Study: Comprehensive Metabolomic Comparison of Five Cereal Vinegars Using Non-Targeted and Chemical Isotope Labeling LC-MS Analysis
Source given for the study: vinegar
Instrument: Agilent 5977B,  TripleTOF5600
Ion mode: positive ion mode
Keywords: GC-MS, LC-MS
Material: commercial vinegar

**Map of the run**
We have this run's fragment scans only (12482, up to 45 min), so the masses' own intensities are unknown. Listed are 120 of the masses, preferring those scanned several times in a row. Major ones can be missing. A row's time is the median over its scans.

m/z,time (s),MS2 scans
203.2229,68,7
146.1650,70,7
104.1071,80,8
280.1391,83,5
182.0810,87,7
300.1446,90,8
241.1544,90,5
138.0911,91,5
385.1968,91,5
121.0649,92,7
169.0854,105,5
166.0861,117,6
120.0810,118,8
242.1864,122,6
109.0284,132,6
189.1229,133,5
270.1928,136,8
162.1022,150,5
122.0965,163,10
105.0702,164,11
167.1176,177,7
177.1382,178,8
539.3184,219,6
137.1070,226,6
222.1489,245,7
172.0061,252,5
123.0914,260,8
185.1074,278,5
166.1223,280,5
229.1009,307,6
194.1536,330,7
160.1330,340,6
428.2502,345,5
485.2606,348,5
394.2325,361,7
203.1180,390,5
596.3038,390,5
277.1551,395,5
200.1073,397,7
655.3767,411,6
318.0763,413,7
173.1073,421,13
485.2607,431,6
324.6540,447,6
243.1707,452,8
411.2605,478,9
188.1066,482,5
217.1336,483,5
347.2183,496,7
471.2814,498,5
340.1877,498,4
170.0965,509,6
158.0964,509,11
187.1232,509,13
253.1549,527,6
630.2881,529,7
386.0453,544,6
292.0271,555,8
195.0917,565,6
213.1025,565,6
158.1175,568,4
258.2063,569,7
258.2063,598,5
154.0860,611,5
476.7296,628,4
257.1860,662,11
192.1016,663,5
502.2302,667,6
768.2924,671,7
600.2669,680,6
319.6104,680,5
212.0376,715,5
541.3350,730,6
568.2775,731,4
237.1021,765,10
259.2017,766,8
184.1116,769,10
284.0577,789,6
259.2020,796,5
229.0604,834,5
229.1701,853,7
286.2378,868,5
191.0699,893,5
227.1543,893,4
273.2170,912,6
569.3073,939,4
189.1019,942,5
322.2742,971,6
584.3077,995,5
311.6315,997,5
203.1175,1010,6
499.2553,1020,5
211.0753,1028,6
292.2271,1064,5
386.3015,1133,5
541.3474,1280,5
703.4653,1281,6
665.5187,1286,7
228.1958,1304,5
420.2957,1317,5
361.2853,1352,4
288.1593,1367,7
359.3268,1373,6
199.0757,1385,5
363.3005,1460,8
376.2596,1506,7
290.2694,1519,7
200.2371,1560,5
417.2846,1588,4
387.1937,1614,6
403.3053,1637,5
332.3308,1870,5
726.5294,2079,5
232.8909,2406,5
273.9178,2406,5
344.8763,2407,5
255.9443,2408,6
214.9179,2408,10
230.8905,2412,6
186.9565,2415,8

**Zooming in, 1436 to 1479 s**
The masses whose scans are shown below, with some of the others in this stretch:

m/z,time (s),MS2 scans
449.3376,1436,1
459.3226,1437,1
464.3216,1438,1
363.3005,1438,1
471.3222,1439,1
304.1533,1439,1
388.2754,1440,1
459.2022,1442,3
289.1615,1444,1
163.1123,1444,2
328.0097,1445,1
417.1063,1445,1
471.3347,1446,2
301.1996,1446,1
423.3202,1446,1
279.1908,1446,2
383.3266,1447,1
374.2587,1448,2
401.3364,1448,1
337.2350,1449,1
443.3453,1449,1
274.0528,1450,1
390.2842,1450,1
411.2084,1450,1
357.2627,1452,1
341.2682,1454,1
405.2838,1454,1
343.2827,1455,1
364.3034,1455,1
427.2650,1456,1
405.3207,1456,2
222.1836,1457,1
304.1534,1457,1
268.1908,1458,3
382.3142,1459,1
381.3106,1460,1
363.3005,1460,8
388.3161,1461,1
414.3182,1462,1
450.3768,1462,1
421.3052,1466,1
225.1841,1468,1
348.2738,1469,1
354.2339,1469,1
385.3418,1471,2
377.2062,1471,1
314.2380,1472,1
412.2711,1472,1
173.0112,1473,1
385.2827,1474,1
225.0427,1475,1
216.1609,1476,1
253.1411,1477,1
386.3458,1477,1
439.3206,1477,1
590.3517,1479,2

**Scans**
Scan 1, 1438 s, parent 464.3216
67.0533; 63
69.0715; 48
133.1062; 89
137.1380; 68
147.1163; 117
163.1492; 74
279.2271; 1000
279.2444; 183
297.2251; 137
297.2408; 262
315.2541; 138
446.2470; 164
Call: Ion formula probably C23H46NO8+.

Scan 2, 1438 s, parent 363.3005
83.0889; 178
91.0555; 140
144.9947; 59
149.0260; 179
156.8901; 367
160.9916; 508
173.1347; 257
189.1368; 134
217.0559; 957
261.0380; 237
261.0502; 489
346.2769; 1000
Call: Ion formula probably C22H39N2O2+.

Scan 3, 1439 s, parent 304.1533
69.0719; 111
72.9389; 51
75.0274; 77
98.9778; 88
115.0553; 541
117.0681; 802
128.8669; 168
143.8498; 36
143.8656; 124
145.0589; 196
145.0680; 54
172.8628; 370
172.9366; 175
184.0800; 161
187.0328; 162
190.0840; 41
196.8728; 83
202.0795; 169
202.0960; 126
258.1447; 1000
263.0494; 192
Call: Ion formula probably C17H22NO4+. Much of the strong signal is not assigned to this ion.

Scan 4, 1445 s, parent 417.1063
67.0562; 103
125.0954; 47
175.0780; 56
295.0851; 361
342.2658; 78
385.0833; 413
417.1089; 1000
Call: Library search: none. Candidate ion formulas, none certain: C14H25O12S+, score 0.29. Neutral losses: CH4O to 385.0833.

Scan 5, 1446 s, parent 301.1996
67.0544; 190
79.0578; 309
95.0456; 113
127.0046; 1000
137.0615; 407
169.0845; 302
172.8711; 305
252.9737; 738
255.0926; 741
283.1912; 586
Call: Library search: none. Formula: undetermined. Neutral losses: H2O to 283.1912. By mass alone: 67.0544 C5H7+.

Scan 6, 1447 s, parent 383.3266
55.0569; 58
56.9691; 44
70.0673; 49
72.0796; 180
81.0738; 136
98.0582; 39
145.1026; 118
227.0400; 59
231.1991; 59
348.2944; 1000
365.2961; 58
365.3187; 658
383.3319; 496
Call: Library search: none. Formula: undetermined. Neutral losses: H2O to 365.3187. By mass alone: 145.1026 C11H13+.

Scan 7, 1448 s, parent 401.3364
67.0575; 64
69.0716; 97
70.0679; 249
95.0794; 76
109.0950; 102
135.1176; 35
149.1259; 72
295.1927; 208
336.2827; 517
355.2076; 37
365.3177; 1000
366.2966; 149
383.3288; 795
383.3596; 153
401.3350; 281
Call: Ion formula probably C22H45N2O4+.
Peaks: 365.3177 = C22H41N2O2+ loss of 2 H2O; 383.3288 = C22H43N2O3+ loss of H2O; 401.3350 = precursor
Ranked candidates for C22H44N2O4 [M+H]+: CCCCCCCCCCCCCCC(O)CC(=O)NCCCC(N)C(=O)O (in silico): 0.10; CCCCCCCCCCCCCCCCCCN1C(=O)N(CO)C(O)C1O: 0.06; none of these: 0.84

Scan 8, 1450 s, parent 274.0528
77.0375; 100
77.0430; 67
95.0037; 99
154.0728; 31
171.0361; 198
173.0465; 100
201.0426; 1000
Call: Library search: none. Candidate ion formulas, none certain: C14H12NO3S+, score 0.61. If right, neutral C14H11NO3S, [M+H]+.

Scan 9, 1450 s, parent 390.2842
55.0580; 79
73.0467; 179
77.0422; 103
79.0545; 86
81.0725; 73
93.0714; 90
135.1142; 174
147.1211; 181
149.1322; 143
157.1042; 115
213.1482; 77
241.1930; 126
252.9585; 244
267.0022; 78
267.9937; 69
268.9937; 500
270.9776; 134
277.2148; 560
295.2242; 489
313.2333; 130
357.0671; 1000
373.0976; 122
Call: Ion formula probably C20H40NO6+. Much of the strong signal is not assigned to this ion.

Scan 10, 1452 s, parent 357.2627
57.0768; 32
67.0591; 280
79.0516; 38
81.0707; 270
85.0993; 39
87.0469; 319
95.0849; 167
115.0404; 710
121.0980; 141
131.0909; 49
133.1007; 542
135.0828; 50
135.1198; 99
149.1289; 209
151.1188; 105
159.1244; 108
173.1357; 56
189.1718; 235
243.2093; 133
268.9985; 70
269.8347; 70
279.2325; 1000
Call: Ion formula probably C20H37O5+.
Peaks: 81.0707 = C6H9+; 95.0849 = C7H11+; 115.0404 = C5H7O3+; 133.1007 = C10H13+; 279.2325 = C18H31O2+ loss of C2H6O3

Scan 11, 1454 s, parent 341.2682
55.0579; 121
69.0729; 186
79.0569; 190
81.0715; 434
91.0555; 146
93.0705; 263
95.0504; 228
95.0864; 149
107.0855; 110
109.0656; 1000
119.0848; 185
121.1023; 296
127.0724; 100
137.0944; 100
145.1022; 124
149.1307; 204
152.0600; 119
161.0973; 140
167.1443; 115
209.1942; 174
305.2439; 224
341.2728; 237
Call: Composition C20H37O4+; not identified further.
Peaks: 91.0555 = C7H7+; 93.0705 = C7H9+; 95.0504 = C6H7O+; 95.0864 = C7H11+; 107.0855 = C8H11+; 109.0656 = C7H9O+; 119.0848 = C9H11+; 121.1023 = C9H13+; 145.1022 = C11H13+; 161.0973 = C11H13O+; 167.1443 = C11H19O+; 341.2728 = precursor

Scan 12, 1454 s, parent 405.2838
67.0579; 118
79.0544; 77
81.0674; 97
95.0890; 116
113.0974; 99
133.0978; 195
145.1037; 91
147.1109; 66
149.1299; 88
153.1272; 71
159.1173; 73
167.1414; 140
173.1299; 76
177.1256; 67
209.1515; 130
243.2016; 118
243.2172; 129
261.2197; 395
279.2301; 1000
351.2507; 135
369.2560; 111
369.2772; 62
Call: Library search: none. Formula: undetermined. By mass alone: 159.1173 C12H15+, 113.0974 C7H13O+, 79.0544 C6H7+.

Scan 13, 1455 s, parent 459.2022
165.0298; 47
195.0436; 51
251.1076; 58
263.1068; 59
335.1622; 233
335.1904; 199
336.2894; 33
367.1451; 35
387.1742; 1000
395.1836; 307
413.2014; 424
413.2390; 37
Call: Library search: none. Candidate ion formulas, none certain: C26H27N4O4+, score 0.11.

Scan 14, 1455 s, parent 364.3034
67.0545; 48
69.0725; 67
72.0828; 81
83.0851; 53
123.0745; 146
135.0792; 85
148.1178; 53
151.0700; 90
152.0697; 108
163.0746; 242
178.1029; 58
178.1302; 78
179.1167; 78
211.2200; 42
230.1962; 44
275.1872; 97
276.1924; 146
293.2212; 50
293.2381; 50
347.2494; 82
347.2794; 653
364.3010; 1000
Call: Ion formula probably C22H39N2O2+. The selected precursor is its M+1 isotope peak.

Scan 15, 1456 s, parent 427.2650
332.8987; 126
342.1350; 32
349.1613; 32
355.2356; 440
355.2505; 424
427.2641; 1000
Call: Ion formula probably C21H40NaO7+. This ion alone may not settle the call.

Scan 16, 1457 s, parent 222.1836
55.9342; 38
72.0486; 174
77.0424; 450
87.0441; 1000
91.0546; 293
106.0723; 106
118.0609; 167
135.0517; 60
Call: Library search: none. Formula: undetermined.

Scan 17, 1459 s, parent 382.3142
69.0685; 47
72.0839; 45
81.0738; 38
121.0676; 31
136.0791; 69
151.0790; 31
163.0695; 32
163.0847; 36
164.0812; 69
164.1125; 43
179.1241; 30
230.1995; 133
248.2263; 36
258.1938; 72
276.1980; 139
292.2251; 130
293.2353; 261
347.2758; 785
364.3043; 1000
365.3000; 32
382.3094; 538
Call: Ion formula probably C22H41N2O3+. The selected precursor is its M+1 isotope peak.

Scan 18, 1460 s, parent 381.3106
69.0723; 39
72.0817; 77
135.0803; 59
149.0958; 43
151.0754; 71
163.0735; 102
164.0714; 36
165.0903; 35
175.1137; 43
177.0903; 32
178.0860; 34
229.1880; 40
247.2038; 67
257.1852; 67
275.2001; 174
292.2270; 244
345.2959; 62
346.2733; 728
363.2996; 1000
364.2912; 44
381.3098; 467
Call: Composition C22H41N2O3+; not identified further.
Peaks: 72.0817 = C4H10N+; 135.0803 = C9H11O+; 149.0958 = C10H13O+; 151.0754 = C9H11O2+; 247.2038 = C12H27N2O3+; 257.1852 = C13H25N2O3+; 292.2270 = C18H30NO2+ loss of C4H11NO; 346.2733 = C22H36NO2+ loss of H2O + NH3; 363.2996 = C22H39N2O2+ loss of H2O; 381.3098 = precursor

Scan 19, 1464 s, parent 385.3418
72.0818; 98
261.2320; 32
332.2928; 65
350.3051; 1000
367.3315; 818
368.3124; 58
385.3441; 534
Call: C22H45N2O3+; most likely C22H44N2O3 as [M+H]+. No structure assigned.
Peaks: 72.0818 = C4H10N+; 350.3051 = C22H40NO2+ loss of H2O + NH3; 367.3315 = C22H43N2O2+ loss of H2O; 385.3441 = precursor

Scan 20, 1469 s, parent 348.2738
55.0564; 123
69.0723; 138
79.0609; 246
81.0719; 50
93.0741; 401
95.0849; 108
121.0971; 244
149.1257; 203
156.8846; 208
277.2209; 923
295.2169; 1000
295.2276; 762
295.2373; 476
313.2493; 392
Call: Ion formula probably C18H38NO5+. Much of the strong signal is not assigned to this ion.

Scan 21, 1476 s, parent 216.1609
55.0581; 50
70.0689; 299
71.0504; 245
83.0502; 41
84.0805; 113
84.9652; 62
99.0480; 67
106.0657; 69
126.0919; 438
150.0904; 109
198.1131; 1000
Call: Ion formula probably C11H22NO3+.

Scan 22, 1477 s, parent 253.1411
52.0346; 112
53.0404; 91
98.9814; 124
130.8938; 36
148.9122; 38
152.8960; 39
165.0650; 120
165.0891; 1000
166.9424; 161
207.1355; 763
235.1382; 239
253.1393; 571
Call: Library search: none. Formula: undetermined. Neutral losses: CH2O2 to 207.1355.

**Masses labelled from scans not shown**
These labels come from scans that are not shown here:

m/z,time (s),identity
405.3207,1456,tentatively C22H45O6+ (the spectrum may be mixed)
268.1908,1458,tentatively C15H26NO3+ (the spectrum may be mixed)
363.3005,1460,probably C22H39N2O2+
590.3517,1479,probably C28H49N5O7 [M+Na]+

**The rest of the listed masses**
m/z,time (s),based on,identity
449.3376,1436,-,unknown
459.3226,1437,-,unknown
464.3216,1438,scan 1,tentatively C23H46NO8+
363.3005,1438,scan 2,tentatively C22H39N2O2+
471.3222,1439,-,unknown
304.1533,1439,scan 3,tentatively C17H22NO4+ (the spectrum may be mixed)
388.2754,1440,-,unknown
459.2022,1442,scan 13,unknown
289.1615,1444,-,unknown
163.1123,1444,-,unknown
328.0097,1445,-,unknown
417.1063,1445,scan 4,unknown
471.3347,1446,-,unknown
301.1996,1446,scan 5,unknown
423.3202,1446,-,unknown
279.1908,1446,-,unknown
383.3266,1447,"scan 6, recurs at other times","unknown (perhaps background, or a peak's tail)"
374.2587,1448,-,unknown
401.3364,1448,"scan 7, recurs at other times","tentatively C22H45N2O4+ (perhaps background, or a peak's tail)"
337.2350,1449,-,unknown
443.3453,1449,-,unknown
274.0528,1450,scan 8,unknown
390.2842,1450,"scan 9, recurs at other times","tentatively C20H40NO6+ (the spectrum may be mixed) (perhaps background, or a peak's tail)"
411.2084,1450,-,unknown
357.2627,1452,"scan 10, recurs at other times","tentatively C20H37O5+ (perhaps background, or a peak's tail)"
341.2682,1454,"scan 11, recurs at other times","C20H37O4+ (perhaps background, or a peak's tail)"
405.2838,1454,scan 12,unknown
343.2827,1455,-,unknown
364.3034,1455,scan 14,perhaps an isotope peak of C22H39N2O2+
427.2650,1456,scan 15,tentatively C21H40NaO7+
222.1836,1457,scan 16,unknown
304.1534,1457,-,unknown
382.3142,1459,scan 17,perhaps an isotope peak of C22H41N2O3+
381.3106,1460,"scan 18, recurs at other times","C22H41N2O3+ (perhaps background, or a peak's tail)"
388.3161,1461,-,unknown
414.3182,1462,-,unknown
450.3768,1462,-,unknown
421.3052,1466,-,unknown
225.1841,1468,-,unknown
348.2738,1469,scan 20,tentatively C18H38NO5+ (the spectrum may be mixed)
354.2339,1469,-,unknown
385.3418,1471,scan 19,probably C22H44N2O3 [M+H]+
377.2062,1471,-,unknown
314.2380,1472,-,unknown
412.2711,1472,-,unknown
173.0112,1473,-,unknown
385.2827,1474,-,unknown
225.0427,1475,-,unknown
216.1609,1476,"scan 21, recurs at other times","tentatively C11H22NO3+ (perhaps background, or a peak's tail)"
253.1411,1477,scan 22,unknown
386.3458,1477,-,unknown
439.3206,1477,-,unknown